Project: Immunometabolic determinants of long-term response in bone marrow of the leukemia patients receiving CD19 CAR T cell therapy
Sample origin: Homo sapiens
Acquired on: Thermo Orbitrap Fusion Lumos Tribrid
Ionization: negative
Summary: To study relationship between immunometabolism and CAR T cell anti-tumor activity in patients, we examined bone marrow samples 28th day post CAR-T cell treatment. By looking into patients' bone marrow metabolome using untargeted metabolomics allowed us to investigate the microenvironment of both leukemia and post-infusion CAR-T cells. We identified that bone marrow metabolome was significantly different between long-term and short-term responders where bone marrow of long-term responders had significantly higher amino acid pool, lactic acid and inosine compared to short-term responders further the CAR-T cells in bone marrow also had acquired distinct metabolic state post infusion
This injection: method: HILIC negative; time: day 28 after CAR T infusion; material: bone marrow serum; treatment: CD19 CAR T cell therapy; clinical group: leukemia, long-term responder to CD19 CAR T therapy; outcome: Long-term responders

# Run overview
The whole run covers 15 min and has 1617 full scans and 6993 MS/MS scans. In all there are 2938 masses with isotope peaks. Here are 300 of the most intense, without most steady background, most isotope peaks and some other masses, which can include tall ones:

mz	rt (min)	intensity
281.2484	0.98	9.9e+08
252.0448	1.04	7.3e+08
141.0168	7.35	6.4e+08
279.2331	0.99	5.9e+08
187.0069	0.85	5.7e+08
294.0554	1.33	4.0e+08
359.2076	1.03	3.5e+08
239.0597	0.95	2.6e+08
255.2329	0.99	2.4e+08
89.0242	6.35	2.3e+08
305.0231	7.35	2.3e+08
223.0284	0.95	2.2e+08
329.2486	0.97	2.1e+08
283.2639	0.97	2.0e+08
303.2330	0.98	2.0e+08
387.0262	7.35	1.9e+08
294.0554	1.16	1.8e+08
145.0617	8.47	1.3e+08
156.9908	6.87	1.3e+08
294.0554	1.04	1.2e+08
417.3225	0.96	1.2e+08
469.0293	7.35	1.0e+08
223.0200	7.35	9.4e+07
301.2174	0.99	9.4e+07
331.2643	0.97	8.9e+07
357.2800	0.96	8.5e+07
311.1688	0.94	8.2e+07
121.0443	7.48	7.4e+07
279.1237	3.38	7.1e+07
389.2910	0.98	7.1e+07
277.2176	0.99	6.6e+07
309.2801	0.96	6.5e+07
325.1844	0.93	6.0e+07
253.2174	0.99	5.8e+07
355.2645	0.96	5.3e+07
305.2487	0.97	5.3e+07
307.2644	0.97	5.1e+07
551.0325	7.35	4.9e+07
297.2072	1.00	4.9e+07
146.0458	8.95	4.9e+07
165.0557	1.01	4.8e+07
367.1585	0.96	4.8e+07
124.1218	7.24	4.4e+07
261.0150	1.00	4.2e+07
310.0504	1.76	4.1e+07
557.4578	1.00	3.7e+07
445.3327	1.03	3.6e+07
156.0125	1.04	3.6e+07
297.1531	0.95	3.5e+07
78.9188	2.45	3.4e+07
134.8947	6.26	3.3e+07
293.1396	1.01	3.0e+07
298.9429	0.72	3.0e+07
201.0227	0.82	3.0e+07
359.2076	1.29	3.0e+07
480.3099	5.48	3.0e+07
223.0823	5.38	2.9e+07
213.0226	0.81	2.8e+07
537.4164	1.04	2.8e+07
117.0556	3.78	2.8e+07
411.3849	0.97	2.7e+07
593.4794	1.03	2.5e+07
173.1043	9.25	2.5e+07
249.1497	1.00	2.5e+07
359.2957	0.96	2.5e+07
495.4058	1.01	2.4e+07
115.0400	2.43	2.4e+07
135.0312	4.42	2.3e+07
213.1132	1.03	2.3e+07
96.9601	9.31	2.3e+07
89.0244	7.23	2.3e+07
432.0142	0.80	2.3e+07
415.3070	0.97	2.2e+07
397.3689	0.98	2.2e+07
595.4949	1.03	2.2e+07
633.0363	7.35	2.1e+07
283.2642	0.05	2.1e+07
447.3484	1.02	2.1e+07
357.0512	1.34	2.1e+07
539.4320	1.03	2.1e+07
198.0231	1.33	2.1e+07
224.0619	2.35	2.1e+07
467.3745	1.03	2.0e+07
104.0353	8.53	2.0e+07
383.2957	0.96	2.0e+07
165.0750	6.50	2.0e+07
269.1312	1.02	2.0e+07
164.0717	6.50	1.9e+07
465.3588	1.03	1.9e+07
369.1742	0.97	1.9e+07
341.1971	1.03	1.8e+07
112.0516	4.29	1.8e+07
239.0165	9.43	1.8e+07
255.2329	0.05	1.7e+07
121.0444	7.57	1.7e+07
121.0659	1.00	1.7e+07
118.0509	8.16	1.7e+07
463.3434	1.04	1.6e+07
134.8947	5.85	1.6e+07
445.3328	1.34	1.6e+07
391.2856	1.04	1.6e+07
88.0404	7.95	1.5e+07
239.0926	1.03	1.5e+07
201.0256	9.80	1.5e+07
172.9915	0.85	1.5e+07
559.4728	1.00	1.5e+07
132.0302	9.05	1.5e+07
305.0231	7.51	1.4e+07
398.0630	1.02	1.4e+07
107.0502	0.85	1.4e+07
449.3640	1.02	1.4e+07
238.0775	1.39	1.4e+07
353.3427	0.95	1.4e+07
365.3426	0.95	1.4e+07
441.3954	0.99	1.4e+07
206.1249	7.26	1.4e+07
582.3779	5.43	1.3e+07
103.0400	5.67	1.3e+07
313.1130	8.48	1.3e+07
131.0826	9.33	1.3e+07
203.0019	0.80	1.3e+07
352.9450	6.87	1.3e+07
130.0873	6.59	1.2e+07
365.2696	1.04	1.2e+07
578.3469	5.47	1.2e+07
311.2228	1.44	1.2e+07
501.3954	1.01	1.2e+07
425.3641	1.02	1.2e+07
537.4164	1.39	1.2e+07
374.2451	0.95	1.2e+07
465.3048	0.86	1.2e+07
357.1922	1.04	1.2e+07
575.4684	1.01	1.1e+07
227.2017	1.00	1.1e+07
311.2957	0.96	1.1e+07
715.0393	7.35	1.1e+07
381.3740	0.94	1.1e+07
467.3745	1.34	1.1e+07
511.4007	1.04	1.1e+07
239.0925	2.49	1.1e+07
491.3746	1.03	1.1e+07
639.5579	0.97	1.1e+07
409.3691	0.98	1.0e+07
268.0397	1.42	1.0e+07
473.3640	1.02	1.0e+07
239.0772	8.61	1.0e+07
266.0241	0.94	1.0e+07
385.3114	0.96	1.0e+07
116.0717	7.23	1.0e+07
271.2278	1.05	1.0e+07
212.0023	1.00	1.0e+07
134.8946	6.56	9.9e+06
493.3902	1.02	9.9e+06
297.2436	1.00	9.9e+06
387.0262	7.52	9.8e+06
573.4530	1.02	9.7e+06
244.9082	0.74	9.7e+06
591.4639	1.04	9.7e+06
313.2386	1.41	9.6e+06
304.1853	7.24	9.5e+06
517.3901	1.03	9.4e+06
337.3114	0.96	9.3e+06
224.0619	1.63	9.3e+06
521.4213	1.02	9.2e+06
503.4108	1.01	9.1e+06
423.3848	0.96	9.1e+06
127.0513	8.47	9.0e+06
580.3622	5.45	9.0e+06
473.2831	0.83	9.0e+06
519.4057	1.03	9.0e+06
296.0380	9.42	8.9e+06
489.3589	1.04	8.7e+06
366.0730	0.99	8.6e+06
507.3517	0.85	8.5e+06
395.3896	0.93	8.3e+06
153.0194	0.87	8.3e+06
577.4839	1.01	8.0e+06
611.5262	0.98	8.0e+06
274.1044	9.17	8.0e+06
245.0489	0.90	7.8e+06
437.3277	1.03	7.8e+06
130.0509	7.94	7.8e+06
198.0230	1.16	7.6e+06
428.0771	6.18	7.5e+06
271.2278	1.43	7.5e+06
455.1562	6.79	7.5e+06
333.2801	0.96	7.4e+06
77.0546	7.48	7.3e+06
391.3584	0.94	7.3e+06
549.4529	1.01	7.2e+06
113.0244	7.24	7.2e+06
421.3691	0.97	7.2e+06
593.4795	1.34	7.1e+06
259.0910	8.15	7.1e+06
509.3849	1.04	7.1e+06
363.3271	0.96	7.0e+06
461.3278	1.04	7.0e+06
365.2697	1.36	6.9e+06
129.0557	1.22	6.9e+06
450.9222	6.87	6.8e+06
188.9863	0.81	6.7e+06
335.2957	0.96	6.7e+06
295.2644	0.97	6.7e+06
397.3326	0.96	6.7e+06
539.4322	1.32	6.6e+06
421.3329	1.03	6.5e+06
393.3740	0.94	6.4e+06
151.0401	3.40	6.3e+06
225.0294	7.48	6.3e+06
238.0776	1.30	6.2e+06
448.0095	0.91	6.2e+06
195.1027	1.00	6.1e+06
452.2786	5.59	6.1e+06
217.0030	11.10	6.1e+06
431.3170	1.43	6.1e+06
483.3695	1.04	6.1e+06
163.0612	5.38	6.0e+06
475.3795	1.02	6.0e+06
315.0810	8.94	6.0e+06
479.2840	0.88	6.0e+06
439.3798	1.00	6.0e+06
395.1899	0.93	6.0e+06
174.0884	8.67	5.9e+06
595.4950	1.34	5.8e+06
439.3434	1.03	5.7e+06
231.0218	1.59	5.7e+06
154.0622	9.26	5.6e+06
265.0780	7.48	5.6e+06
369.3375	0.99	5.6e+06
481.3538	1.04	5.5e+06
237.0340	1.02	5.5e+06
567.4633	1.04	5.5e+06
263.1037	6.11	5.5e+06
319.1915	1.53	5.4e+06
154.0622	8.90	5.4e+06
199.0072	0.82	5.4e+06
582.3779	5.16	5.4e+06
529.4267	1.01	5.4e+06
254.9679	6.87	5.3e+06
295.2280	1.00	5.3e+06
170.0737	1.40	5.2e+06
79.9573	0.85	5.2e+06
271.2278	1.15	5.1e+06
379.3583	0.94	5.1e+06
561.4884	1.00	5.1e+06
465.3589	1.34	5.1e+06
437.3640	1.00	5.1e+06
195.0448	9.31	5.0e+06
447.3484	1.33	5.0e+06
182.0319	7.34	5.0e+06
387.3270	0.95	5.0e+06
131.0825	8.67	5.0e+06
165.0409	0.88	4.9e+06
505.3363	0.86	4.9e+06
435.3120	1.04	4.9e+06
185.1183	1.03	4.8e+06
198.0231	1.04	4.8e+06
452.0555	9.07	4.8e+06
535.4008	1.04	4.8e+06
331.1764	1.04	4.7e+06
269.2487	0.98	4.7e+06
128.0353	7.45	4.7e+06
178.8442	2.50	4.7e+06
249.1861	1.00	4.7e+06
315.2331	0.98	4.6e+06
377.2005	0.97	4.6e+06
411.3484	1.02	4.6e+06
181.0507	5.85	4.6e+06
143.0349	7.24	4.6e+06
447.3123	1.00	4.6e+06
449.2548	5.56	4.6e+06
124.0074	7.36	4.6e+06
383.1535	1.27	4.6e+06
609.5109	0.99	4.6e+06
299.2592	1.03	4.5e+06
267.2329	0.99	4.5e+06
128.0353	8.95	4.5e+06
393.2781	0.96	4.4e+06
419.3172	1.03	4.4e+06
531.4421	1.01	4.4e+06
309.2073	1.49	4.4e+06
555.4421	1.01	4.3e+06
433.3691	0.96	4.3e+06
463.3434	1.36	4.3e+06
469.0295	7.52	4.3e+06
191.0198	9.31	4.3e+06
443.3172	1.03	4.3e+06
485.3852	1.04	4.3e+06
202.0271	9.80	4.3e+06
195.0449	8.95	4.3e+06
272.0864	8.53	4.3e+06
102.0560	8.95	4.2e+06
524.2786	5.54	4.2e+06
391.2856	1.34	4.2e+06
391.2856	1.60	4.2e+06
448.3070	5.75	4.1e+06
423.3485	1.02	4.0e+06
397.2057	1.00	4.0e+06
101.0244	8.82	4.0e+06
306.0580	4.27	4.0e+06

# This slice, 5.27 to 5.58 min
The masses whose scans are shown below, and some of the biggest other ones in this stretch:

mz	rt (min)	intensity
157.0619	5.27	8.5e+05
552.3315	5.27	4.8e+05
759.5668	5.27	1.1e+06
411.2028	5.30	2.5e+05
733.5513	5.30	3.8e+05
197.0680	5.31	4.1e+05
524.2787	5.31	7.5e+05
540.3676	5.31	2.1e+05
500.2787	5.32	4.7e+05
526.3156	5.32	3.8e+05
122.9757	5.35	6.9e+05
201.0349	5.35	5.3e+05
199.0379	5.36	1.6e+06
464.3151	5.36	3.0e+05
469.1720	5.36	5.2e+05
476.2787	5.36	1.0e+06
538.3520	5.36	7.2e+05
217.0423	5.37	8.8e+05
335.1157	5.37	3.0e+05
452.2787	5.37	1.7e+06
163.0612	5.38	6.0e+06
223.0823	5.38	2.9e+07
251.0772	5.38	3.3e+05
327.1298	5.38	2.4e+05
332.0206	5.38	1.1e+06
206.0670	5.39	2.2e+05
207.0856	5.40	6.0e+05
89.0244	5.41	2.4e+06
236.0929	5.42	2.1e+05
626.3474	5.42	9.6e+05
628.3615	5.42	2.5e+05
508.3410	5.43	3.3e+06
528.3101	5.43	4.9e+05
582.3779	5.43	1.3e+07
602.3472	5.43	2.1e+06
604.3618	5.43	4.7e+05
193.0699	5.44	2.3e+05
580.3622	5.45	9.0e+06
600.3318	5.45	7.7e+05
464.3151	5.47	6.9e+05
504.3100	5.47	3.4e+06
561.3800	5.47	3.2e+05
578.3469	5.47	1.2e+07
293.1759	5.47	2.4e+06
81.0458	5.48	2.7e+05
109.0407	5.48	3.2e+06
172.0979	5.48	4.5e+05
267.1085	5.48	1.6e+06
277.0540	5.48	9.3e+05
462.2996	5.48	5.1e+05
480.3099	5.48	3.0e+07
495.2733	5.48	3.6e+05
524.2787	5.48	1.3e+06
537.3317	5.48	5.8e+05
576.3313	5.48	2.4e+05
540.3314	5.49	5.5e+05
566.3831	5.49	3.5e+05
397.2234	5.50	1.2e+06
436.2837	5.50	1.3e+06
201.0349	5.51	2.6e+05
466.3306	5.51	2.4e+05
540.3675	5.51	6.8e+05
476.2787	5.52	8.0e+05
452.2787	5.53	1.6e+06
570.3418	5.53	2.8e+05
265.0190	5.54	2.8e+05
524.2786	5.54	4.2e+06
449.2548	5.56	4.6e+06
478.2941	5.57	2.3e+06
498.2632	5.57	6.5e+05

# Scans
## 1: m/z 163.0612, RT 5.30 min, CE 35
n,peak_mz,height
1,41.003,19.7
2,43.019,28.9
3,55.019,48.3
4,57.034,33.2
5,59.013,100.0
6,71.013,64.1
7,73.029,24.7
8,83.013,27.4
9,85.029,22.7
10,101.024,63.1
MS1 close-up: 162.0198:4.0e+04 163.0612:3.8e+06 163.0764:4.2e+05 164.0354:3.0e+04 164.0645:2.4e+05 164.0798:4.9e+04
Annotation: The ion is C6H11O5-. Likely class: Organooxygen compounds.
Annotated peaks: m/z 41.003 C2HO- (C4H10O4 lost) | m/z 43.019 C2H3O- (C4H8O4 lost) | m/z 55.019 C3H3O- (C3H8O4 lost) | m/z 57.034 C3H5O- (C3H6O4 lost) | m/z 59.013 C2H3O2- (C4H8O3 lost) | m/z 71.013 C3H3O2- (C3H8O3 lost) | m/z 73.029 C3H5O2- (C3H6O3 lost) | m/z 83.013 C4H3O2- | m/z 85.029 C4H5O2- (C2H6O3 lost) | m/z 101.024 C4H5O3- (C2H6O2 lost)

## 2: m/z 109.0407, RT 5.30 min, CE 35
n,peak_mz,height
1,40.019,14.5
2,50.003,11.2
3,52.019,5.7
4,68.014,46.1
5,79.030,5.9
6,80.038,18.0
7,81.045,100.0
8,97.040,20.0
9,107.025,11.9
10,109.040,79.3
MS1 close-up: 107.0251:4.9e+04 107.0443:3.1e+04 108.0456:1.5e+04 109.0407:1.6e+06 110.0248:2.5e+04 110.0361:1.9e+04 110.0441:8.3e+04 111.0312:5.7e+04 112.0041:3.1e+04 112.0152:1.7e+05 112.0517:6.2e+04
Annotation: The ion is C5H5N2O-. Likely class: Azoles.
Annotated peaks: m/z 40.019 C2H2N- (C3H3NO lost) | m/z 50.003 C3N- (C2H5NO lost) | m/z 52.019 C3H2N- (C2H3NO lost) | m/z 68.014 C3H2NO- (C2H3N lost) | m/z 79.030 C4H3N2- (CH2O lost) | m/z 80.038 C4H4N2-• | m/z 81.045 C4H5N2- (CO lost) | m/z 109.040 C5H5N2O- precursor

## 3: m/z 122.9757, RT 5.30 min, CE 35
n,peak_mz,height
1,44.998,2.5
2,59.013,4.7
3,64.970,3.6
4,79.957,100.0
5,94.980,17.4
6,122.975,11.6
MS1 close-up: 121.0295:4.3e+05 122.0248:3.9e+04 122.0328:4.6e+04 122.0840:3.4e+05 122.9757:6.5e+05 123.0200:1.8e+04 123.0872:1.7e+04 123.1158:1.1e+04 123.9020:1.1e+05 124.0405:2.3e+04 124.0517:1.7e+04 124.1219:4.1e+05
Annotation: Likely formula C2H4O4S ([M-H]-, ion C2H3O4S-). Likely class: Organic sulfonic acids and derivatives.
Annotated peaks: m/z 59.013 C2H3O2- (O2S lost) | m/z 94.980 CH3O3S- (CO lost) | m/z 122.975 C2H3O4S- precursor
Structure candidates for C2H4O4S [M-H]-, most likely first: Sulfoacetaldehyde, O=CCS(=O)(=O)O: 48% | oxirane-2-sulfonic acid, O=S(=O)(O)C1CO1: 4% | something else: 48%

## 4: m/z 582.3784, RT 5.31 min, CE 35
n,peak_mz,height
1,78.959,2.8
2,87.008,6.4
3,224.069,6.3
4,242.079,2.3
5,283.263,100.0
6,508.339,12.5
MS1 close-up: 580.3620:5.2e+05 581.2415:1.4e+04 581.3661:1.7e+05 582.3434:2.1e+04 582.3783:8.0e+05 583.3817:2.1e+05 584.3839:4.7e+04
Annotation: [M+CH3COO]- of LPC 18:0, C26H54NO7P; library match, given at the level the spectrum supports.
Annotated peaks: m/z 78.959 O3P- | m/z 224.069 C7H15NO5P- | m/z 242.079 C7H17NO6P- | m/z 283.263 C18H35O2-

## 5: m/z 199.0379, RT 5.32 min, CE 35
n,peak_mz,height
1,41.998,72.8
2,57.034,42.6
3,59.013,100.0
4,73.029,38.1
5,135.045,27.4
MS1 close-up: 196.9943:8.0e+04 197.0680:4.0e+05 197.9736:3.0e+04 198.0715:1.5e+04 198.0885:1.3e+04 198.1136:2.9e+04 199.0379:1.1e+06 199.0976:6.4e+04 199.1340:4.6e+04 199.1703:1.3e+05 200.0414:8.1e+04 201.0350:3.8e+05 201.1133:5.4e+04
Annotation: Elutes with scan 1, and together they fit one molecule, C6H12O5, as [M-H]- there and [M+Cl]- here. That would make the ion C6H12ClO5-.
Annotated peaks: m/z 57.034 C3H5O- (C3H7ClO4 lost) | m/z 59.013 C2H3O2- (C4H9ClO3 lost) | m/z 73.029 C3H5O2- (C3H7ClO3 lost)

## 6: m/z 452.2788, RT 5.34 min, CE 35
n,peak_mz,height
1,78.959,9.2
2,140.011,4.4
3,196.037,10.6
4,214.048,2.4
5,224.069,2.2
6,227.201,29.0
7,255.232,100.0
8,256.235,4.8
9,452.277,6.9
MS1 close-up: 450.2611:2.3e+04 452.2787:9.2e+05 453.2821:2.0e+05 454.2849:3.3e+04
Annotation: Lipid: LPE 16:0 (C21H44NO7P, [M-H]-). The spectrum gives chain length, not branching or attachment site.
Annotated peaks: m/z 78.959 O3P- | m/z 140.011 C2H7NO4P- | m/z 196.037 C5H11NO5P- | m/z 227.201 C14H27O2- | m/z 255.232 C16H31O2- (C5H12NO5P lost) | m/z 452.277 C21H43NO7P- precursor

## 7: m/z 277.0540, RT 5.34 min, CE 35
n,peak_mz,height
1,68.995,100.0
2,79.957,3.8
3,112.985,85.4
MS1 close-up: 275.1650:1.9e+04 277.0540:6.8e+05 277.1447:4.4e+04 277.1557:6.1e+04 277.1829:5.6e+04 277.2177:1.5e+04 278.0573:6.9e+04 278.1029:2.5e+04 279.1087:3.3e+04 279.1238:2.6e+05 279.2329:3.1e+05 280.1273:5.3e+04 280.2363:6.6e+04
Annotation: Likely formula C6H12O5 ([M+CF3COO]-, ion C8H12F3O7-). This ion alone may not settle the call.
Annotated peaks: m/z 68.995 CF3- | m/z 112.985 C2F3O2- (C6H12O5 lost)

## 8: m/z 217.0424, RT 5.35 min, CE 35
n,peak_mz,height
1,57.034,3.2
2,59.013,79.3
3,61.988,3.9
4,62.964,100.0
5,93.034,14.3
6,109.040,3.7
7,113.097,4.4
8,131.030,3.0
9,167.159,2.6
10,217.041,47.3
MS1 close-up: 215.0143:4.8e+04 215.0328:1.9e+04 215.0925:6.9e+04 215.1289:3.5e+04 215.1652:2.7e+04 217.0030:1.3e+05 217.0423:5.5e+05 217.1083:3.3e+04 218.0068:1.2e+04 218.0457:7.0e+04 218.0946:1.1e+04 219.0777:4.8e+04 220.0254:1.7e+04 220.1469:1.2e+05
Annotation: [M-H]- of C12H11O2P; best candidate, uncertain: Diphenylphosphinic acid, O=P(O)(c1ccccc1)c1ccccc1.
Annotated peaks: m/z 62.964 O2P- (C12H10 lost) | m/z 217.041 C12H10O2P- precursor
Structure candidates for C12H11O2P [M-H]-, most likely first: Diphenylphosphinic acid, O=P(O)(c1ccccc1)c1ccccc1: 52% | something else: 48%

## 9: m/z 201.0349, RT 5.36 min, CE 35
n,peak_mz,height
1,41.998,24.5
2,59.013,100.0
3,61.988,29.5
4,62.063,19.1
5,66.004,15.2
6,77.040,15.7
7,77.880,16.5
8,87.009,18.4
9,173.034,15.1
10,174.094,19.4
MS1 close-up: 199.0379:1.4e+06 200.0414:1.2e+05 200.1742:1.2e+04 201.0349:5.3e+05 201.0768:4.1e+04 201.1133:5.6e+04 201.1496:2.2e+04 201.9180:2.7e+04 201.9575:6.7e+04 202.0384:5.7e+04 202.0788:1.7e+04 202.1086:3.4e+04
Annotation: By mass alone: 87.009 C3H3O3-, 59.013 C2H3O2-. No formula scored well. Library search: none.

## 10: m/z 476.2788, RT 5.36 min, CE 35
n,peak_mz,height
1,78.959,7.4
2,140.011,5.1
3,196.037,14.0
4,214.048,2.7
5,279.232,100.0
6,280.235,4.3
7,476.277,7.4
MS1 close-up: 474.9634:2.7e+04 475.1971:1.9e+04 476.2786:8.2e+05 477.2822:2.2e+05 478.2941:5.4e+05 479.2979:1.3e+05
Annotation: lysophosphatidylethanolamine; LPE 18:2; C23H44NO7P; [M-H]-. Double-bond position and branching are not determined.
Annotated peaks: m/z 78.959 O3P- | m/z 140.011 C2H7NO4P- | m/z 196.037 C5H11NO5P- | m/z 279.232 C18H31O2- (C5H12NO5P lost) | m/z 476.277 C23H43NO7P- precursor

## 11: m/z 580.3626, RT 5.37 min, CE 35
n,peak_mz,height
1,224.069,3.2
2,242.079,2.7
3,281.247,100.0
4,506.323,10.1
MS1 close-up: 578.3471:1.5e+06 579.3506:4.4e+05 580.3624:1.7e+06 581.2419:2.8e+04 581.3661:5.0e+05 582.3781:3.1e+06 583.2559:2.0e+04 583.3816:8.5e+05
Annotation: The ion is C28H55NO9P-. Likely class: Glycerophospholipids.
Annotated peaks: m/z 281.247 C18H33O2- | m/z 506.323 C25H49NO7P- (C3H6O2 lost)

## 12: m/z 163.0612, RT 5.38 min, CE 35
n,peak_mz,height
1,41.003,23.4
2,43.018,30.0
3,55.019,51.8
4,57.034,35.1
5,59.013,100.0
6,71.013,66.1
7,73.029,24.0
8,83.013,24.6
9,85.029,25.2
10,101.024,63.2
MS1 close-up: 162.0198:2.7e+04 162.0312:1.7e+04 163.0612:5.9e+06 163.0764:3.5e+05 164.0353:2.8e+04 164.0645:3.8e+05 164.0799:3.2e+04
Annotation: Elutes with scan 5, and together they fit one molecule, C6H12O5, as [M+Cl]- there and [M-H]- here. So this ion is probably C6H11O5-.
Annotated peaks: m/z 41.003 C2HO- (C4H10O4 lost) | m/z 43.018 C2H3O- (C4H8O4 lost) | m/z 55.019 C3H3O- (C3H8O4 lost) | m/z 57.034 C3H5O- (C3H6O4 lost) | m/z 59.013 C2H3O2- (C4H8O3 lost) | m/z 71.013 C3H3O2- (C3H8O3 lost) | m/z 73.029 C3H5O2- (C3H6O3 lost) | m/z 83.013 C4H3O2- | m/z 85.029 C4H5O2- (C2H6O3 lost) | m/z 101.024 C4H5O3- (C2H6O2 lost)

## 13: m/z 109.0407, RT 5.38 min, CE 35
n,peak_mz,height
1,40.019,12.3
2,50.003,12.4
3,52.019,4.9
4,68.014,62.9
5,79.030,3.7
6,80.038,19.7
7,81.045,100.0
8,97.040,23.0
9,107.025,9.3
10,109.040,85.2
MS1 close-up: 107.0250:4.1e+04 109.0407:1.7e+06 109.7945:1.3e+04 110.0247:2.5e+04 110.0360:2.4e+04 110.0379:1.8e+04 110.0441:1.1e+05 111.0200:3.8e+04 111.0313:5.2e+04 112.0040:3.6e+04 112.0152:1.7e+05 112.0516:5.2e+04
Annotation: The ion is C5H5N2O-. Likely class: Azoles.
Annotated peaks: m/z 40.019 C2H2N- (C3H3NO lost) | m/z 50.003 C3N- (C2H5NO lost) | m/z 52.019 C3H2N- (C2H3NO lost) | m/z 68.014 C3H2NO- (C2H3N lost) | m/z 80.038 C4H4N2-• | m/z 81.045 C4H5N2- (CO lost) | m/z 109.040 C5H5N2O- precursor

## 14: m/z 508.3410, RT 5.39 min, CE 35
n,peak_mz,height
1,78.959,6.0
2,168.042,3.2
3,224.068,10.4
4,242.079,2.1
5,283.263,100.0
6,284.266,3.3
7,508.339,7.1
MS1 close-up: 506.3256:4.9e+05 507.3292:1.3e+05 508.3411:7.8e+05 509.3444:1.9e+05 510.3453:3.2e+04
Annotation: Comes out with scan 4, whose fragments include this mass, so it may be a piece broken off in the ion source. Without that clue: The ion is C25H51NO7P-. Likely class: Glycerophospholipids.
Annotated peaks: m/z 78.959 O3P- | m/z 224.068 C7H15NO5P- | m/z 283.263 C18H35O2- | m/z 508.339 C25H51NO7P- precursor

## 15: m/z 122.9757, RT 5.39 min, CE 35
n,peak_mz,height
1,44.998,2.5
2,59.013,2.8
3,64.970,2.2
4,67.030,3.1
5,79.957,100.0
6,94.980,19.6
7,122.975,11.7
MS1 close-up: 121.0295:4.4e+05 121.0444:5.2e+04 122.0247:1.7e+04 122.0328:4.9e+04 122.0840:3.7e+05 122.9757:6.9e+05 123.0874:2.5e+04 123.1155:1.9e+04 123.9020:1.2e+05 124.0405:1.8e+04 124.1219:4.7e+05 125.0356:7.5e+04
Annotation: Likely formula C2H4O4S ([M-H]-, ion C2H3O4S-). Likely class: Organic sulfonic acids and derivatives.
Annotated peaks: m/z 94.980 CH3O3S- (CO lost) | m/z 122.975 C2H3O4S- precursor
Structure candidates for C2H4O4S [M-H]-, most likely first: Sulfoacetaldehyde, O=CCS(=O)(=O)O: 48% | oxirane-2-sulfonic acid, O=S(=O)(O)C1CO1: 4% | something else: 48%

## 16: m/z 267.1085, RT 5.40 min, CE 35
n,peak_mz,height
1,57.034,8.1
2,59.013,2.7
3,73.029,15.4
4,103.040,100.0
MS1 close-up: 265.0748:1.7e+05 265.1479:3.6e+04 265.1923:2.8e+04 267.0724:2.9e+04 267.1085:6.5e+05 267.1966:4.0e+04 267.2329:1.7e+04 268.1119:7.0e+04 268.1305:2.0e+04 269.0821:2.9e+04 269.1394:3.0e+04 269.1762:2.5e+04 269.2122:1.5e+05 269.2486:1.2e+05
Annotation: The ion is C10H19O8-.
Annotated peaks: m/z 57.034 C3H5O- | m/z 73.029 C3H5O2- (C7H14O6 lost) | m/z 103.040 C4H7O3- (C6H12O5 lost)

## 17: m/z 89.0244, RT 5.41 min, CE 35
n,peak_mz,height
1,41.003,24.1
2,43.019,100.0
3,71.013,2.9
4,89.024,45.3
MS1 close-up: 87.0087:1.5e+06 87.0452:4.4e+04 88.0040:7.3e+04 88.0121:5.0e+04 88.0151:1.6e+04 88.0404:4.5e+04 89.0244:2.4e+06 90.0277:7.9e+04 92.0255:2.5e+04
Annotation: The ion is C3H5O3-. Possibly formed in the source.
Annotated peaks: m/z 41.003 C2HO- (CH4O2 lost) | m/z 43.019 C2H3O- (CH2O2 lost) | m/z 89.024 C3H5O3- precursor

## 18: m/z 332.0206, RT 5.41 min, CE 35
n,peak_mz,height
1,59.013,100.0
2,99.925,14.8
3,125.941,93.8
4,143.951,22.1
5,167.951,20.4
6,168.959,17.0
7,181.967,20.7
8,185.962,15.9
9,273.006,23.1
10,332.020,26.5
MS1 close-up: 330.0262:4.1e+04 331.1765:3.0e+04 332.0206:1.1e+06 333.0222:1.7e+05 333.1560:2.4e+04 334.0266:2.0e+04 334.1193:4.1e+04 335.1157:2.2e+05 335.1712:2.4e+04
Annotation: Reads as inorganic or metal-containing ion.

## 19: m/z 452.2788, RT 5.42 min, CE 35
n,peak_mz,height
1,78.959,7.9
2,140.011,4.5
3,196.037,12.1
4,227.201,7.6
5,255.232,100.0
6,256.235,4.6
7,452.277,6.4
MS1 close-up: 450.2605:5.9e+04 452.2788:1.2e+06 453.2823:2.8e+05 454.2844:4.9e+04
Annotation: LPE 16:0, C21H44NO7P, [M-H]-; lysophosphatidylethanolamine by its class-specific fragments. The spectrum gives chain length, not branching or attachment site.
Annotated peaks: m/z 78.959 O3P- | m/z 140.011 C2H7NO4P- | m/z 196.037 C5H11NO5P- | m/z 227.201 C14H27O2- | m/z 255.232 C16H31O2- (C5H12NO5P lost) | m/z 452.277 C21H43NO7P- precursor

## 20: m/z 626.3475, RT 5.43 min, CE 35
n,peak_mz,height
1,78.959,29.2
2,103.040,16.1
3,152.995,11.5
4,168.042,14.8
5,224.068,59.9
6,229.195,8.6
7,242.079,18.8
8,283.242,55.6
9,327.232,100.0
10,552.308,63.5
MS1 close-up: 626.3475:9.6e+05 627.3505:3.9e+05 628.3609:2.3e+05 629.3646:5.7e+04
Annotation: A weak lead: LPC 22:6, C30H50NO7P, [M+CH3COO]-.
Annotated peaks: m/z 78.959 O3P- | m/z 103.040 C4H7O3- | m/z 152.995 C3H6O5P- | m/z 168.042 C4H11NO4P- | m/z 224.068 C7H15NO5P- | m/z 229.195 C17H25- | m/z 242.079 C7H17NO6P- | m/z 283.242 C21H31- | m/z 327.232 C22H31O2- | m/z 552.308 C29H47NO7P- (C3H6O2 lost)

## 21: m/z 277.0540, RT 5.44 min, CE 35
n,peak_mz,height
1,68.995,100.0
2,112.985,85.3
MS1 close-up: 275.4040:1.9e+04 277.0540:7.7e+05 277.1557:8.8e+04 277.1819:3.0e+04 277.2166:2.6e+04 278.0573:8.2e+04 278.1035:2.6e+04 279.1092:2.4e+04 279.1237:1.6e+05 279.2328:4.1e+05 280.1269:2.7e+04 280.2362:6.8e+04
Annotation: Likely formula C6H12O5 ([M+CF3COO]-, ion C8H12F3O7-). Likely class: Organooxygen compounds. This ion alone may not settle the call.
Annotated peaks: m/z 68.995 CF3- | m/z 112.985 C2F3O2- (C6H12O5 lost)

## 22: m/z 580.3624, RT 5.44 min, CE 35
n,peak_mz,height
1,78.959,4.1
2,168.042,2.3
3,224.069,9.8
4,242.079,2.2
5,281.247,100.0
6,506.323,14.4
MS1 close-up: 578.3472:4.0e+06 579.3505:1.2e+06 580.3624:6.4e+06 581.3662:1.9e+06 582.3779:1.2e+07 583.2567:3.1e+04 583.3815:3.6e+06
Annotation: The ion is C28H55NO9P-.
Annotated peaks: m/z 78.959 O3P- | m/z 224.069 C7H15NO5P- | m/z 281.247 C18H33O2- | m/z 506.323 C25H49NO7P- (C3H6O2 lost)

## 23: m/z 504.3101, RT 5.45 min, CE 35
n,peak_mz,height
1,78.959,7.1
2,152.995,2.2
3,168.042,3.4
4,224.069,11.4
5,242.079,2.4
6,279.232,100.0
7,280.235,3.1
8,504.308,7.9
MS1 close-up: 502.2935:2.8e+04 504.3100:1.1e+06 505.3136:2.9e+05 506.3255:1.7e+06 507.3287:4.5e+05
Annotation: The ion is C25H47NO7P-. Likely class: Glycerophospholipids.
Annotated peaks: m/z 78.959 O3P- | m/z 224.069 C7H15NO5P- | m/z 279.232 C18H31O2- | m/z 504.308 C25H47NO7P- precursor

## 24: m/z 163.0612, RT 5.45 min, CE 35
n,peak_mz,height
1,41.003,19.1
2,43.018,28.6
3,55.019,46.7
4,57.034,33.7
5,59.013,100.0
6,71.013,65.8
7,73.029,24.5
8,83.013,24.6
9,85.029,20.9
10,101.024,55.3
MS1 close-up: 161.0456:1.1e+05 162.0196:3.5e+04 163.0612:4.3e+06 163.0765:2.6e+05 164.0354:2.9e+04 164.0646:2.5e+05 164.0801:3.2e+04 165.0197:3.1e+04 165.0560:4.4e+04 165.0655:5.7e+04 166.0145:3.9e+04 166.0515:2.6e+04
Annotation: Comes out with scan 5, and together they fit one molecule, C6H12O5, as [M+Cl]- there and [M-H]- here. The ion is then C6H11O5-.
Annotated peaks: m/z 41.003 C2HO- (C4H10O4 lost) | m/z 43.018 C2H3O- (C4H8O4 lost) | m/z 55.019 C3H3O- (C3H8O4 lost) | m/z 57.034 C3H5O- (C3H6O4 lost) | m/z 59.013 C2H3O2- (C4H8O3 lost) | m/z 71.013 C3H3O2- (C3H8O3 lost) | m/z 73.029 C3H5O2- (C3H6O3 lost) | m/z 83.013 C4H3O2- | m/z 85.029 C4H5O2- (C2H6O3 lost) | m/z 101.024 C4H5O3- (C2H6O2 lost)

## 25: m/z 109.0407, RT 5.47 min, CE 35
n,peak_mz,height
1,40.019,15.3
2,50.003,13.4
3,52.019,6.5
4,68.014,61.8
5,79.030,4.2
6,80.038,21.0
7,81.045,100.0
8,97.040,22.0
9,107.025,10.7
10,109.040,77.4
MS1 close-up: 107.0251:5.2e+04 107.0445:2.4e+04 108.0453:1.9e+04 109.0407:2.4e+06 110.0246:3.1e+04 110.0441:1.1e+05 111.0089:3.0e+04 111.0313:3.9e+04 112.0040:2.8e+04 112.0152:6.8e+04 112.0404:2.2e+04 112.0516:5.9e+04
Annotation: The ion is C5H5N2O-.
Annotated peaks: m/z 40.019 C2H2N- (C3H3NO lost) | m/z 50.003 C3N- (C2H5NO lost) | m/z 52.019 C3H2N- (C2H3NO lost) | m/z 68.014 C3H2NO- (C2H3N lost) | m/z 79.030 C4H3N2- (CH2O lost) | m/z 80.038 C4H4N2-• | m/z 81.045 C4H5N2- (CO lost) | m/z 109.040 C5H5N2O- precursor

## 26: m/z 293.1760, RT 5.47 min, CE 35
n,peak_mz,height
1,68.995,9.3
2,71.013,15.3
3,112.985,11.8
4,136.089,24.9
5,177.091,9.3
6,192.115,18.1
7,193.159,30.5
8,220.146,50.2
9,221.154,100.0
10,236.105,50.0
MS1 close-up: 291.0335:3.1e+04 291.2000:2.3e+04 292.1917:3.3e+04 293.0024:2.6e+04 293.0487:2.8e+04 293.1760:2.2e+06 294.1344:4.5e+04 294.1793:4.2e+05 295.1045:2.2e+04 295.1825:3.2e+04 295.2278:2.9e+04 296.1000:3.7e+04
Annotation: The ion is C17H25O4-.
Annotated peaks: m/z 71.013 C3H3O2- | m/z 136.089 C9H12O-• | m/z 177.091 C11H13O2- (C6H12O2 lost) | m/z 192.115 C12H16O2-• | m/z 193.159 C13H21O- (C4H4O3 lost) | m/z 220.146 C14H20O2-• | m/z 221.154 C14H21O2- (C3H4O2 lost) | m/z 236.105 C13H16O4-•

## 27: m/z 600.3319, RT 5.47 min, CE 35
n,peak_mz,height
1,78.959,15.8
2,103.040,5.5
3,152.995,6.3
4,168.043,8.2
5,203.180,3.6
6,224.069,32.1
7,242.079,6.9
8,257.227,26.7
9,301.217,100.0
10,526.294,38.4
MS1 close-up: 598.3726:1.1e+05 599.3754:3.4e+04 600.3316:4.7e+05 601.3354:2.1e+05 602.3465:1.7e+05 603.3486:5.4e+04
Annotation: A weak lead: LPC 20:5, C28H48NO7P, [M+CH3COO]-.
Annotated peaks: m/z 78.959 O3P- | m/z 103.040 C4H7O3- | m/z 152.995 C3H6O5P- | m/z 168.043 C4H11NO4P- | m/z 224.069 C7H15NO5P- | m/z 242.079 C7H17NO6P- | m/z 257.227 C19H29-

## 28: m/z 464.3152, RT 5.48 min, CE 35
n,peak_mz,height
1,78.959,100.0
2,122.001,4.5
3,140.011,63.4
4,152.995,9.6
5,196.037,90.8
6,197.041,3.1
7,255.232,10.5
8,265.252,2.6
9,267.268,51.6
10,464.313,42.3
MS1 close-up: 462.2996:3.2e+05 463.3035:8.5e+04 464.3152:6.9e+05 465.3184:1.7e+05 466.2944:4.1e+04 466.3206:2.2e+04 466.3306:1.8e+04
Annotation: The ion is C23H47NO6P-. Likely class: Glycerophospholipids.
Annotated peaks: m/z 78.959 O3P- | m/z 122.001 C2H5NO3P- | m/z 140.011 C2H7NO4P- | m/z 152.995 C3H6O5P- | m/z 196.037 C5H11NO5P- | m/z 255.232 C16H31O2- | m/z 267.268 C18H35O- (C5H12NO5P lost) | m/z 464.313 C23H47NO6P- precursor

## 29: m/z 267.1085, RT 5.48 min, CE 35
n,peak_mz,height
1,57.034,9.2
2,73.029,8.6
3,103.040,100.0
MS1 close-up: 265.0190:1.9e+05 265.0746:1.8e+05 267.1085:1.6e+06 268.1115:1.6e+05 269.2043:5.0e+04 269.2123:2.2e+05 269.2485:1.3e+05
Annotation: The ion is C10H19O8-.
Annotated peaks: m/z 57.034 C3H5O- | m/z 73.029 C3H5O2- (C7H14O6 lost) | m/z 103.040 C4H7O3- (C6H12O5 lost)
Structure candidates for C10H20O8 [M-H]-, most likely first: CCC(O)C(=O)OCC(O)C(O)C(O)C(O)CO (in silico): 14% | CC(O)CC(=O)OCC(O)C(O)C(O)C(O)CO: 5% | CC(C)(O)C(=O)OCC(O)C(O)C(O)C(O)CO (in silico): 4% | something else: 77%

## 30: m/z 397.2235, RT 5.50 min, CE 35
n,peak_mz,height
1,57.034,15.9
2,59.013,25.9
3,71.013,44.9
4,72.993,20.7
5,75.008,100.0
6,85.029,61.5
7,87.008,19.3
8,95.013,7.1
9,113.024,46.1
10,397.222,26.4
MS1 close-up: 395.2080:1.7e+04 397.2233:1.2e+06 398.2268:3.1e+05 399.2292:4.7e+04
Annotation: Likely formula C21H34O7 ([M-H]-, ion C21H33O7-).
Annotated peaks: m/z 57.034 C3H5O- | m/z 59.013 C2H3O2- | m/z 71.013 C3H3O2- | m/z 72.993 C2HO3- | m/z 75.008 C2H3O3- | m/z 85.029 C4H5O2- | m/z 87.008 C3H3O3- | m/z 95.013 C5H3O2- | m/z 113.024 C5H5O3- | m/z 397.222 C21H33O7- precursor

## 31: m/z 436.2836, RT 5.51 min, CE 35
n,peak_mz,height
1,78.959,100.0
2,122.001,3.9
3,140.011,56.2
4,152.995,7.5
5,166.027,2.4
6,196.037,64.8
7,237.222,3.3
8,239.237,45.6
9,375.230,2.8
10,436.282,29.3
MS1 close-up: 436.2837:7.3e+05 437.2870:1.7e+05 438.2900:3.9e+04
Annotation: The ion is C21H43NO6P-. Likely class: Glycerophospholipids.
Annotated peaks: m/z 78.959 O3P- | m/z 140.011 C2H7NO4P- | m/z 152.995 C3H6O5P- | m/z 196.037 C5H11NO5P- | m/z 239.237 C16H31O- (C5H12NO5P lost) | m/z 436.282 C21H43NO6P- precursor

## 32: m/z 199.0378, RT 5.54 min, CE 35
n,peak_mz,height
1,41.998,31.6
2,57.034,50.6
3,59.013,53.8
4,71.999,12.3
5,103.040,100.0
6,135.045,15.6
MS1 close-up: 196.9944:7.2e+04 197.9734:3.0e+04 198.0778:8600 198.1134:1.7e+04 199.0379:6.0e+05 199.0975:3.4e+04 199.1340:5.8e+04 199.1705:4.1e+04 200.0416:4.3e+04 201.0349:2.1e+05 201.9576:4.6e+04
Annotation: This mass peaks at the same time as that of scan 1, and the two masses fit one molecule, C6H12O5, as [M-H]- there and [M+Cl]- here. [M+Cl]- of C6H12O5; a weak lead is Rhamnose, CC1OC(O)C(O)C(O)C1O or something close to it.
Annotated peaks: m/z 57.034 C3H5O- (C3H7ClO4 lost) | m/z 59.013 C2H3O2- (C4H9ClO3 lost) | m/z 103.040 C4H7O3- (C2H5ClO2 lost)

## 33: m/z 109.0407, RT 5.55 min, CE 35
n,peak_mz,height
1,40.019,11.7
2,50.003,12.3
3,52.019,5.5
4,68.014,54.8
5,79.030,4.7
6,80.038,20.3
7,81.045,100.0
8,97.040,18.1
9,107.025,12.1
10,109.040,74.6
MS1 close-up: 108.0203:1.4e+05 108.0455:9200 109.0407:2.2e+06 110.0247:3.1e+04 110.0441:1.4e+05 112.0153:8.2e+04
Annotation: [M-H]- of C5H6N2O; best candidate, uncertain: Imidazole-4-acetaldehyde, O=CCc1c[nH]cn1. Likely class: Azoles.
Annotated peaks: m/z 40.019 C2H2N- (C3H3NO lost) | m/z 50.003 C3N- (C2H5NO lost) | m/z 52.019 C3H2N- (C2H3NO lost) | m/z 68.014 C3H2NO- (C2H3N lost) | m/z 79.030 C4H3N2- (CH2O lost) | m/z 80.038 C4H4N2-• | m/z 81.045 C4H5N2- (CO lost) | m/z 109.040 C5H5N2O- precursor
Structure candidates for C5H6N2O [M-H]-, most likely first: Imidazole-4-acetaldehyde, O=CCc1c[nH]cn1: 56% | 2-methyl-1H-imidazole-5-carbaldehyde, Cc1ncc(C=O)[nH]1: 7% | 2-(1H-imidazol-2-yl)ethenol, OC=Cc1ncc[nH]1: 3% | something else: 34%

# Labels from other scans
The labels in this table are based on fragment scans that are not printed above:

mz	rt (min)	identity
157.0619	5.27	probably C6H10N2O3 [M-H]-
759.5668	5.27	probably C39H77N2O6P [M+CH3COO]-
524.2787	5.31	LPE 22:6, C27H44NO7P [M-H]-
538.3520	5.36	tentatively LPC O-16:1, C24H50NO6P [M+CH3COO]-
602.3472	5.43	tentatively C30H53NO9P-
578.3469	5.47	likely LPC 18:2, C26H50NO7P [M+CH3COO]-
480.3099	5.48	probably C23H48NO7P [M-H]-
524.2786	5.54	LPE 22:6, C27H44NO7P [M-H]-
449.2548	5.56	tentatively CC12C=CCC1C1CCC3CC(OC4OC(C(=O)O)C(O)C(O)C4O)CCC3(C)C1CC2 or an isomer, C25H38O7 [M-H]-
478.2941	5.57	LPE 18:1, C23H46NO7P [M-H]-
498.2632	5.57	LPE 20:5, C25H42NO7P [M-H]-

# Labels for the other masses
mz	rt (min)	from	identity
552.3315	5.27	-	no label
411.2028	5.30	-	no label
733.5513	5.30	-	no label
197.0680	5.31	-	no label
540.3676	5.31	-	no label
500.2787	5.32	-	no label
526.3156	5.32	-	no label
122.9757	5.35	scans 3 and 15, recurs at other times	probably C2H4O4S [M-H]- (perhaps background, or a peak's tail)
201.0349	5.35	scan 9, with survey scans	probably an isotope peak of 199.0379
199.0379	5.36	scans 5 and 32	tentatively Rhamnose or an isomer, C6H12O5 [M+Cl]-
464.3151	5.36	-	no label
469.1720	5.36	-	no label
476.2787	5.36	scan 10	LPE 18:2, C23H44NO7P [M-H]-
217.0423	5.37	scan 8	tentatively Diphenylphosphinic acid, C12H11O2P [M-H]-, usually a lab contaminant
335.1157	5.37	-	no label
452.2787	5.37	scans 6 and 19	LPE 16:0, C21H44NO7P [M-H]-
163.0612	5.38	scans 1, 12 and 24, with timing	probably [M-H]- of the molecule that gives 199.0379 (tentatively Rhamnose or an isomer)
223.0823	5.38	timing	probably [M+CH3COO]- of the molecule that gives 199.0379 (tentatively Rhamnose or an isomer)
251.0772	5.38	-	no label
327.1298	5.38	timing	probably [2M-H]- of the molecule that gives 199.0379 (tentatively Rhamnose or an isomer)
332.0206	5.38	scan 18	probably an inorganic or metal-containing ion
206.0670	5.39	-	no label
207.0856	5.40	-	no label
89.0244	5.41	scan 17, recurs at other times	C3H5O3- (perhaps background, or a peak's tail)
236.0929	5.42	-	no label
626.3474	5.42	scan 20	tentatively LPC 22:6, C30H50NO7P [M+CH3COO]-
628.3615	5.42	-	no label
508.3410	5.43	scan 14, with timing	C25H51NO7P-, probably an in-source fragment of the molecule that gives 582.3779 (putatively LPC 18:0)
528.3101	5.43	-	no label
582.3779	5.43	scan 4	putatively LPC 18:0, C26H54NO7P [M+CH3COO]-
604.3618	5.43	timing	probably [M-H+CH3COONa]- of the molecule that gives 582.3779 (putatively LPC 18:0)
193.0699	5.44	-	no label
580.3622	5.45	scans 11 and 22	C28H55NO9P-
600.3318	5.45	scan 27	tentatively LPC 20:5, C28H48NO7P [M+CH3COO]-
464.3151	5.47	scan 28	C23H47NO6P-
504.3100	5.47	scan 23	C25H47NO7P-
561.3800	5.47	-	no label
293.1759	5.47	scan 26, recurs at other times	C17H25O4- (perhaps background, or a peak's tail)
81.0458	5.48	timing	probably an in-source fragment of the molecule that gives 109.0407 (tentatively Imidazole-4-acetaldehyde)
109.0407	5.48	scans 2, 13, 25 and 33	tentatively Imidazole-4-acetaldehyde, C5H6N2O [M-H]-
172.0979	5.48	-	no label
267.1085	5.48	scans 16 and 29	C10H19O8-
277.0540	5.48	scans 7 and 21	probably C6H12O5 [M+CF3COO]-
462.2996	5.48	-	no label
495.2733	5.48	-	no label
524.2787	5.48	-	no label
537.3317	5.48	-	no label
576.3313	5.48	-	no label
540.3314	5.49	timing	probably [M+CH3COO]- of the molecule that gives 480.3099 (C23H48NO7P)
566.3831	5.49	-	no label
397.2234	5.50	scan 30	probably C21H34O7 [M-H]-
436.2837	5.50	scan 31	C21H43NO6P-
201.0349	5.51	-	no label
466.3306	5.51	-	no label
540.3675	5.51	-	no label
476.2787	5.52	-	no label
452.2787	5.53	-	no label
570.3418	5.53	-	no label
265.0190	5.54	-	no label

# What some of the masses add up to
- At 5.36 min, 4 masses probably come from one molecule, tentatively Rhamnose or an isomer (C6H12O5): 199.0379 [M+Cl]-, 163.0612 [M-H]-, 223.0823 [M+CH3COO]- and 327.1298 [2M-H]-.
- At 5.43 min, 3 masses probably come from one molecule, putatively LPC 18:0 (C26H54NO7P): 582.3779 [M+CH3COO]-, 604.3618 [M-H+CH3COONa]- and 508.3410 fragment.
- At 5.48 min, 2 masses probably come from one molecule, tentatively Imidazole-4-acetaldehyde (C5H6N2O): 109.0407 [M-H]- and 81.0458 fragment.
- At 5.48 min, 2 masses probably come from one molecule, C23H48NO7P: 480.3099 [M-H]- and 540.3314 [M+CH3COO]-.